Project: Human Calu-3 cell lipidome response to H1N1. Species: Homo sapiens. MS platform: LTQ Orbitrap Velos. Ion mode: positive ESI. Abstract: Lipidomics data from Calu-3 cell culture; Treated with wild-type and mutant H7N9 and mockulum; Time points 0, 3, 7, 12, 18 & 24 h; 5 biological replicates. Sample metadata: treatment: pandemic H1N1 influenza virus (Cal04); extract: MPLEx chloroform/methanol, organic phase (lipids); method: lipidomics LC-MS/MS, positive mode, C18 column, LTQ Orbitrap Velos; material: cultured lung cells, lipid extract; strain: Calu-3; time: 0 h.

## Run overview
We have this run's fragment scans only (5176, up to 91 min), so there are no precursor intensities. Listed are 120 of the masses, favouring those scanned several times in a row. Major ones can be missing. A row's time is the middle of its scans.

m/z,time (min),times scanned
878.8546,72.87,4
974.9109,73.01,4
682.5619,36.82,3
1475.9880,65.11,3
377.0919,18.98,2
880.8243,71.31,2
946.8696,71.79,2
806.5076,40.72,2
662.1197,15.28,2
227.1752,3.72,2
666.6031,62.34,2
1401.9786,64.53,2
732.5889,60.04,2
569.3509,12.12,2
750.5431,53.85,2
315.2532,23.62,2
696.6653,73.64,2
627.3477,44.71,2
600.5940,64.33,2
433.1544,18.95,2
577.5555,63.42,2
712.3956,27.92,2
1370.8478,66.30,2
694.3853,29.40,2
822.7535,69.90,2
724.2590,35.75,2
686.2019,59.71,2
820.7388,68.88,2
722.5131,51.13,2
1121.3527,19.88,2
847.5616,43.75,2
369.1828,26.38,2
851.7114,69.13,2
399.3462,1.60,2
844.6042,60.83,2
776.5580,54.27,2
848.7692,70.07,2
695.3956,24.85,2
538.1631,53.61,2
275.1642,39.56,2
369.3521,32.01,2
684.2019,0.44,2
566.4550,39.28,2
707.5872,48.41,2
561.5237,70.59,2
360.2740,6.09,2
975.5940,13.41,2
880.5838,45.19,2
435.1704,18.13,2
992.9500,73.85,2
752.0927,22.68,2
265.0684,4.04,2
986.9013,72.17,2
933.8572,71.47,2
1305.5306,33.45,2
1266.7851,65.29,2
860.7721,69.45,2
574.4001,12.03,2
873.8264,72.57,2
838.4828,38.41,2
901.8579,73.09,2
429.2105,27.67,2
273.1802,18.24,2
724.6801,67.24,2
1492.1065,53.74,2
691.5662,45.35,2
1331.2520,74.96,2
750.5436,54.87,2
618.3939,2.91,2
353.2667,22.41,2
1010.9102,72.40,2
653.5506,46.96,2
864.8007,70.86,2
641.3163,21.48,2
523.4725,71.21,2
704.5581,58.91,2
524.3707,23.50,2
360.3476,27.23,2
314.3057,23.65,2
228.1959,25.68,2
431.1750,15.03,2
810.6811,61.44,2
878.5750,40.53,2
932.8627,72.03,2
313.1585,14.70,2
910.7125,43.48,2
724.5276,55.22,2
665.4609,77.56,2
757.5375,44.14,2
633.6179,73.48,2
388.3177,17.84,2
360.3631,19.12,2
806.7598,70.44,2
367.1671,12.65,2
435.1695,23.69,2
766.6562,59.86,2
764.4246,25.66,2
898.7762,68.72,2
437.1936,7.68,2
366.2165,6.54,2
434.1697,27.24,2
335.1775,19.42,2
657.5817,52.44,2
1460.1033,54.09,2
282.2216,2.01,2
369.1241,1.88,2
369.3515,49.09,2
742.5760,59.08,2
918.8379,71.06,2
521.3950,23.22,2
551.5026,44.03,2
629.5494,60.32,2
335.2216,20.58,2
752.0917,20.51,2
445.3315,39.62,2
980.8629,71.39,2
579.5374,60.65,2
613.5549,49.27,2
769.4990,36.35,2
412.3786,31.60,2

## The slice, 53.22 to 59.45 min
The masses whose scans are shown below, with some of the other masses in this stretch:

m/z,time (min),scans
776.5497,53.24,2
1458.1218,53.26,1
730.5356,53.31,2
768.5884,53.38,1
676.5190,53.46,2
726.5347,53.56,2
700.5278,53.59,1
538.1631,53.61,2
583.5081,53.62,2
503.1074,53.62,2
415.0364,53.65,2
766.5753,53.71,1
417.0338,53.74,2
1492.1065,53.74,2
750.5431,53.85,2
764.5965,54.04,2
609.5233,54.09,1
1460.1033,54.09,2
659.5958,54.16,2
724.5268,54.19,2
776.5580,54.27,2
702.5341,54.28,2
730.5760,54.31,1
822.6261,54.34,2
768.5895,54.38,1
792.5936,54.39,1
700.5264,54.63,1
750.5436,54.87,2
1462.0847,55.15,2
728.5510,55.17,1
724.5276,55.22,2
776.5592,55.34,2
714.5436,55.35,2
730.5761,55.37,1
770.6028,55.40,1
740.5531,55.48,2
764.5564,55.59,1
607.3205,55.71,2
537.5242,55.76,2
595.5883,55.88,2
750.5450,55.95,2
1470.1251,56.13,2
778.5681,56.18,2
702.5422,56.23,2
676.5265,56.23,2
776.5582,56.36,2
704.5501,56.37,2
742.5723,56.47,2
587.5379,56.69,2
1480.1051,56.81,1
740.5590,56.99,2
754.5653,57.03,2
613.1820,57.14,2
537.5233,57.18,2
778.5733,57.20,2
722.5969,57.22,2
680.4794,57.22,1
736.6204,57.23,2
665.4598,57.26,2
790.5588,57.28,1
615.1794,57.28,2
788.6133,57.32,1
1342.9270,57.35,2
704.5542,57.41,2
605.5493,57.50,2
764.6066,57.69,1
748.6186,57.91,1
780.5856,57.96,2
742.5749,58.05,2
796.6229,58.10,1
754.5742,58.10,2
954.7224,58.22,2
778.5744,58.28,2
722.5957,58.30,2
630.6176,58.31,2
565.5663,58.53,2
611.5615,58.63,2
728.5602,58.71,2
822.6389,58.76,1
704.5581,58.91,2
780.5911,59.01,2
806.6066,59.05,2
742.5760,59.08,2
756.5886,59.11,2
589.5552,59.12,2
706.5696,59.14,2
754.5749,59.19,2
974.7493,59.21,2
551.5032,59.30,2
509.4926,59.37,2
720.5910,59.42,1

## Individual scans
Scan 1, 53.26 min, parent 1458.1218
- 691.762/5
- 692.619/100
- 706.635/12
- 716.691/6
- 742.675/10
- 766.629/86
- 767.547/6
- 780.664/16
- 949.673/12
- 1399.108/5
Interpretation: Tentative composition C80H160N2NaO14P2+. This ion alone may not settle the call. Some main peaks are unassigned, so the spectrum may be mixed.

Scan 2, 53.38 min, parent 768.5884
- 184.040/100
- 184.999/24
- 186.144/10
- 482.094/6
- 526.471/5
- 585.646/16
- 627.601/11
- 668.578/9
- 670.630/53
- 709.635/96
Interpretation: Tentative composition C44H83NO7P+. A better scan would help confirm this.

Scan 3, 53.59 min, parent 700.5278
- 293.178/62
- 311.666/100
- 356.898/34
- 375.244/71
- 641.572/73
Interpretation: Tentative composition C39H75NO7P+.

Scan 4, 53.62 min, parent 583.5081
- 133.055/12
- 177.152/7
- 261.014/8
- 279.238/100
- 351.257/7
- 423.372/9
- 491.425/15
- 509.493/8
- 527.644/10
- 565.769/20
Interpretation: No confident formula. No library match.

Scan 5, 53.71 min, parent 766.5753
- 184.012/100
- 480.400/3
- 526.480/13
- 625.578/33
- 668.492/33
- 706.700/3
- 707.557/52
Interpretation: Tentative composition C44H81NO7P+. (p = 0.59)

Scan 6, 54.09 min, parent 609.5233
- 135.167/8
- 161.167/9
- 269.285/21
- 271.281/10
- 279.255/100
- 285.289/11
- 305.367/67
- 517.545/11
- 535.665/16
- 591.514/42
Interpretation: Neutral losses: H2O to 591.514. No confident formula. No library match.

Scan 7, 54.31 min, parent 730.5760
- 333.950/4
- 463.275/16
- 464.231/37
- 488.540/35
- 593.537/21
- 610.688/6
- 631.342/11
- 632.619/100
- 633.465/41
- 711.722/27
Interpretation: Tentative composition C41H81NO7P+. A better scan would help confirm this. Some main peaks are unassigned, so the spectrum may be mixed.

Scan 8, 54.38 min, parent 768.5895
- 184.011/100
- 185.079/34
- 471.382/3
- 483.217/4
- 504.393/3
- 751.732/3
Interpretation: Tentative composition C44H83NO7P+. Some main peaks are unassigned, so the spectrum may be mixed.

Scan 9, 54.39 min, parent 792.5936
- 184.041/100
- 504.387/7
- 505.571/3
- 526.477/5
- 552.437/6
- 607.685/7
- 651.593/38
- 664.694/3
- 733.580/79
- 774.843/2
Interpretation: Tentative composition C46H83NO7P+. A better scan would help confirm this.

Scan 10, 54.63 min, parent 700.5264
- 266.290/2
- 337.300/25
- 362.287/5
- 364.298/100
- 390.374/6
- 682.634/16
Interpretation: The ion is C39H75NO7P+. (p = 0.94) Likely class: Glycerophospholipids. A better scan would help confirm this.

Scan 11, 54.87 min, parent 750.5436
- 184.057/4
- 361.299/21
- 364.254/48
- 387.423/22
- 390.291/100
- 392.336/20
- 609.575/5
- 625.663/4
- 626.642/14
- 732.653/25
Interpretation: Tentative composition C43H77NO7P+. (p = 0.76) Likely class: Glycerophospholipids.

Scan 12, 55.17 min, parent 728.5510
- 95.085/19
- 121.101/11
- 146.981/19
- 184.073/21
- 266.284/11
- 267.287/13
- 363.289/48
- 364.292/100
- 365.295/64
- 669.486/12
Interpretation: Fragments with one fitting formula: 121.101 C9H13+, 95.085 C7H11+. No confident formula. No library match.

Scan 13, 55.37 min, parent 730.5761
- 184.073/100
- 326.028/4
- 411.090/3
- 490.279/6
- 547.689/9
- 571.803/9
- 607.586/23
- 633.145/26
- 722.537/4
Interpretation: Tentative composition C41H81NO7P+. (p = 0.84) Likely class: Glycerophospholipids.

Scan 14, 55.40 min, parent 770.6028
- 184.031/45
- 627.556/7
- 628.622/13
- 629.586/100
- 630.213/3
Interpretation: Tentative composition C44H85NO7P+.

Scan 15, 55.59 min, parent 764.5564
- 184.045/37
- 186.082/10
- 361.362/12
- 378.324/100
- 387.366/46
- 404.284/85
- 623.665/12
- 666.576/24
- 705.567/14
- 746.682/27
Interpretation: Tentative composition C44H79NO7P+. (p = 0.77) Likely class: Glycerophospholipids. A better scan would help confirm this.

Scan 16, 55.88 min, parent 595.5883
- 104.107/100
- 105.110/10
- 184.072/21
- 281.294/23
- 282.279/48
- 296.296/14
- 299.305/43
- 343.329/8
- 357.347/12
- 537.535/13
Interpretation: Fragments with one fitting formula: 104.107 C5H14NO+. Often a marker: 104.107 (choline); isomers are possible. Candidate ion formulas, none certain: C36H75N4O2+ 0.21. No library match.

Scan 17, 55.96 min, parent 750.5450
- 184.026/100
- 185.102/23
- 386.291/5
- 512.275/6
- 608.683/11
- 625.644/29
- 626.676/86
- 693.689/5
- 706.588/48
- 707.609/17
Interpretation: The ion is C43H77NO7P+. A better scan would help confirm this. Some main peaks are unassigned, so the spectrum may be mixed.

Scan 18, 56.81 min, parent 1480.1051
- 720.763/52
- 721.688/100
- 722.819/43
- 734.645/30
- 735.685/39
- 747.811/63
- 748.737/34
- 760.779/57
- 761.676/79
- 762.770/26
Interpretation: Tentative composition C84H157N2O14P2+. This ion alone may not settle the call. Some main peaks are unassigned, so the spectrum may be mixed.

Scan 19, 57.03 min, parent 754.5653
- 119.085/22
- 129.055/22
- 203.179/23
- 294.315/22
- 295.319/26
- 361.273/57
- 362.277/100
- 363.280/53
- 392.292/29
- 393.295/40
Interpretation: Fragments with one fitting formula: 129.055 C6H9O3+, 119.085 C9H11+. No confident formula. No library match.

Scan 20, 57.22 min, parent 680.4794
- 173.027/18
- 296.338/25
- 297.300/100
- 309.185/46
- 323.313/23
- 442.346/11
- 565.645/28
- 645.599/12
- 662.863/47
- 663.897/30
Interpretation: Tentative composition C42H67NO4P+. This ion alone may not settle the call.

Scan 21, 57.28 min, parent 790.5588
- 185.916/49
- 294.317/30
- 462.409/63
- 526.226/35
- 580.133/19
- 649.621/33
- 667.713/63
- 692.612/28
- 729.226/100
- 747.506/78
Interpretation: The ion is C42H81NO10P+. A better scan would help confirm this.

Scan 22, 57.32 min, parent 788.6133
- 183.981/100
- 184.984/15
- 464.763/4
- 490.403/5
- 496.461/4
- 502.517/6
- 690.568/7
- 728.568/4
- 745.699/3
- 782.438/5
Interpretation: Tentative composition C44H87NO8P+. A better scan would help confirm this.

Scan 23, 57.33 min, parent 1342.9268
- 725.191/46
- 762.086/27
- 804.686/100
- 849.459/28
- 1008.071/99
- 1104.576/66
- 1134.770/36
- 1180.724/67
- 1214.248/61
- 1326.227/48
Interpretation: Tentative composition C84H130NO8P2+. This ion alone may not settle the call. Some main peaks are unassigned, so the spectrum may be mixed.

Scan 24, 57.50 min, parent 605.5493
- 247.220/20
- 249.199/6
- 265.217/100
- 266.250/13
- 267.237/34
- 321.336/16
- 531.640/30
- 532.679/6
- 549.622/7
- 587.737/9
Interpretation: The ion is C39H73O4+. A better scan would help confirm this.

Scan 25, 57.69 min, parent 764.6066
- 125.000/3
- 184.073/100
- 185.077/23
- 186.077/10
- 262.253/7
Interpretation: Tentative composition C42H85NO8P+. What was isolated is the M+2 isotope of that ion. (p = 0.51)

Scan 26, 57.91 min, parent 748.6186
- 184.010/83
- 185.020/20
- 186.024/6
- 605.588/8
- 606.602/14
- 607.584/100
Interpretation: Tentative composition C42H87NO7P+. A better scan would help confirm this.

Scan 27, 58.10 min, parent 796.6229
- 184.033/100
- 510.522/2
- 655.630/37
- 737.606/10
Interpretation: Tentative composition C46H87NO7P+.

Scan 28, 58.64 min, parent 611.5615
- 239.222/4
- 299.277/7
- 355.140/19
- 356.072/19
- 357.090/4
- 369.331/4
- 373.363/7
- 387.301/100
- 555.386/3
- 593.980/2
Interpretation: Tentative composition C38H75O5+. A better scan would help confirm this. Some main peaks are unassigned, so the spectrum may be mixed.

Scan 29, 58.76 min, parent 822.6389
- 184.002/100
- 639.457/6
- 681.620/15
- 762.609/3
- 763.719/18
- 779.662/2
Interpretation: Neutral losses: C2H8NO4P to 681.620. Tentative composition C48H89NO7P+.

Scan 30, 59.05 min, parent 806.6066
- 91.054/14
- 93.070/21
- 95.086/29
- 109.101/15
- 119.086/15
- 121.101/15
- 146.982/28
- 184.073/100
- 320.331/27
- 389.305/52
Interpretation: Peaks explained: 389.305 C25H41O3+, 184.073 C5H15NO4P+. The ion is C47H85NO7P+. (p = 0.97) Likely class: Glycerophospholipids.

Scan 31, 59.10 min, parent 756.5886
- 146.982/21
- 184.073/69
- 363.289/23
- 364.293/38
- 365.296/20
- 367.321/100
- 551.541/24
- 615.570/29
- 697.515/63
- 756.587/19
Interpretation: Neutral losses: C3H9N to 697.515, C2H8NO4P to 615.570. Tentative composition C43H83NO7P+. (p = 0.89) Likely class: Glycerophospholipids.

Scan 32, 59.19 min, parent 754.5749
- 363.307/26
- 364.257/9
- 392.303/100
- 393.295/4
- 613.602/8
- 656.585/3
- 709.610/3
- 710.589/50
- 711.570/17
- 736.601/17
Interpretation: Neutral losses: HNCO to 711.570. Tentative composition C43H81NO7P+. A better scan would help confirm this.

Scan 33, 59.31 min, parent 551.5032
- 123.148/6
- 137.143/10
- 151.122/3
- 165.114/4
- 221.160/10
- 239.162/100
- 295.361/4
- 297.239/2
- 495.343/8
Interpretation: The ion is C35H67O4+. A better scan would help confirm this.

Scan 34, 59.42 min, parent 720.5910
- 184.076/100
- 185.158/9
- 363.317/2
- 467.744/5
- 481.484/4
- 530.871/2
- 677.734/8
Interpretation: C40H83NO7P+; most likely C40H82NO7P as [M+H]+. No structure assigned. (p = 0.87) Likely class: Glycerophospholipids.

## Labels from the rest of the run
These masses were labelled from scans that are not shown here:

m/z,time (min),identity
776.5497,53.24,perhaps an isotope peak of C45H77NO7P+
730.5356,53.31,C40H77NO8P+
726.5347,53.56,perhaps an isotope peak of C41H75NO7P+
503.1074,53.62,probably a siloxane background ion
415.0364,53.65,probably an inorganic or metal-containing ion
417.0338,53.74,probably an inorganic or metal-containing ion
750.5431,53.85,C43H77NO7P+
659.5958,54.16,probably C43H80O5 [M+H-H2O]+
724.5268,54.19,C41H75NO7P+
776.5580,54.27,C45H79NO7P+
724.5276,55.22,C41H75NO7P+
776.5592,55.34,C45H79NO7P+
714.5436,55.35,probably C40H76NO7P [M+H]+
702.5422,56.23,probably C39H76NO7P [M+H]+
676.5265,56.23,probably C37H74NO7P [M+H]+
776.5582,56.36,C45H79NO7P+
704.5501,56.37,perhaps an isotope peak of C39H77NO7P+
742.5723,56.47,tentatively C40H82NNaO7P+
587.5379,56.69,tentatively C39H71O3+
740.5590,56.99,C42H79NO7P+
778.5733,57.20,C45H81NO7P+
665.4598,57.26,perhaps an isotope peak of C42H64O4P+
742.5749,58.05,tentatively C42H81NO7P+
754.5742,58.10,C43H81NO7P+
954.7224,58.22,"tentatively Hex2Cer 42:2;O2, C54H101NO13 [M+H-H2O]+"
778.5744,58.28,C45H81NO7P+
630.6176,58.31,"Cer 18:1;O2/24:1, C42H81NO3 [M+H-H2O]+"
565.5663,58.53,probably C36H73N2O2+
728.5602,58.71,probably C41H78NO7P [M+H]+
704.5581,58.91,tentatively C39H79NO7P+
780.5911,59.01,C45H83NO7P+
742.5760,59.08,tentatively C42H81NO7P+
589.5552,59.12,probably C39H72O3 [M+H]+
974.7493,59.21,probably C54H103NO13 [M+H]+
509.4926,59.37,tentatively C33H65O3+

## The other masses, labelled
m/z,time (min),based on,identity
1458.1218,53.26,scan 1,tentatively C80H160N2NaO14P2+ (the spectrum may be mixed)
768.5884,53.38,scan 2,tentatively C44H83NO7P+
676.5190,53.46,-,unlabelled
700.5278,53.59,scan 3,tentatively C39H75NO7P+
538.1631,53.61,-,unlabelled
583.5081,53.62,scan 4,unlabelled
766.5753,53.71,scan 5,tentatively C44H81NO7P+
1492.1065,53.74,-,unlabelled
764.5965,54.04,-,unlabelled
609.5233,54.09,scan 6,unlabelled
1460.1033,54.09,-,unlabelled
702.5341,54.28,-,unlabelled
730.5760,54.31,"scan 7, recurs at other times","tentatively C41H81NO7P+ (the spectrum may be mixed) (perhaps background, or a peak's tail)"
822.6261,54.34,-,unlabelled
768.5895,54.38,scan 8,tentatively C44H83NO7P+ (the spectrum may be mixed)
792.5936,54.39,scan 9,tentatively C46H83NO7P+
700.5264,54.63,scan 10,probably C39H75NO7P+
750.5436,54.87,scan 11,tentatively C43H77NO7P+
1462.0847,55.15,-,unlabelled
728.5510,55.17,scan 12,unlabelled
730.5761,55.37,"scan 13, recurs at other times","tentatively C41H81NO7P+ (perhaps background, or a peak's tail)"
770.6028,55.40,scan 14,tentatively C44H85NO7P+
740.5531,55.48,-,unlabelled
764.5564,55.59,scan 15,tentatively C44H79NO7P+
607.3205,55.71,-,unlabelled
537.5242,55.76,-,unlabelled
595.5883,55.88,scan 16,unlabelled
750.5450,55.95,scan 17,probably C43H77NO7P+ (the spectrum may be mixed)
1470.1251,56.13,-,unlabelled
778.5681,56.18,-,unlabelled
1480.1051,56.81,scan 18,tentatively C84H157N2O14P2+ (the spectrum may be mixed)
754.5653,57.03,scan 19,unlabelled
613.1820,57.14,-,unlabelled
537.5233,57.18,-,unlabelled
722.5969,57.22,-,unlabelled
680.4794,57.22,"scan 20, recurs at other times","tentatively C42H67NO4P+ (perhaps background, or a peak's tail)"
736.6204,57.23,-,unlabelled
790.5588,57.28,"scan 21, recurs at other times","probably C42H81NO10P+ (perhaps background, or a peak's tail)"
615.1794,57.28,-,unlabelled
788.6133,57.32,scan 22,tentatively C44H87NO8P+
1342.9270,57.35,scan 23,tentatively C84H130NO8P2+ (the spectrum may be mixed)
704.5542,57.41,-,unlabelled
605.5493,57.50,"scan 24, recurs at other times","probably C39H73O4+ (perhaps background, or a peak's tail)"
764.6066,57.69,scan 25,perhaps an isotope peak of C42H85NO8P+
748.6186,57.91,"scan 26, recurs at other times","tentatively C42H87NO7P+ (perhaps background, or a peak's tail)"
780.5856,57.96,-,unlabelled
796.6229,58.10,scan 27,tentatively C46H87NO7P+
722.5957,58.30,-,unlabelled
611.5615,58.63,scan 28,tentatively C38H75O5+ (the spectrum may be mixed)
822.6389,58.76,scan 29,tentatively C48H89NO7P+
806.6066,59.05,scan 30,C47H85NO7P+
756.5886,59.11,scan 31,tentatively C43H83NO7P+
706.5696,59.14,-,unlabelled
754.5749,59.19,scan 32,tentatively C43H81NO7P+
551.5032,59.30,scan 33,probably C35H67O4+
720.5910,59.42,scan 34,probably C40H82NO7P [M+H]+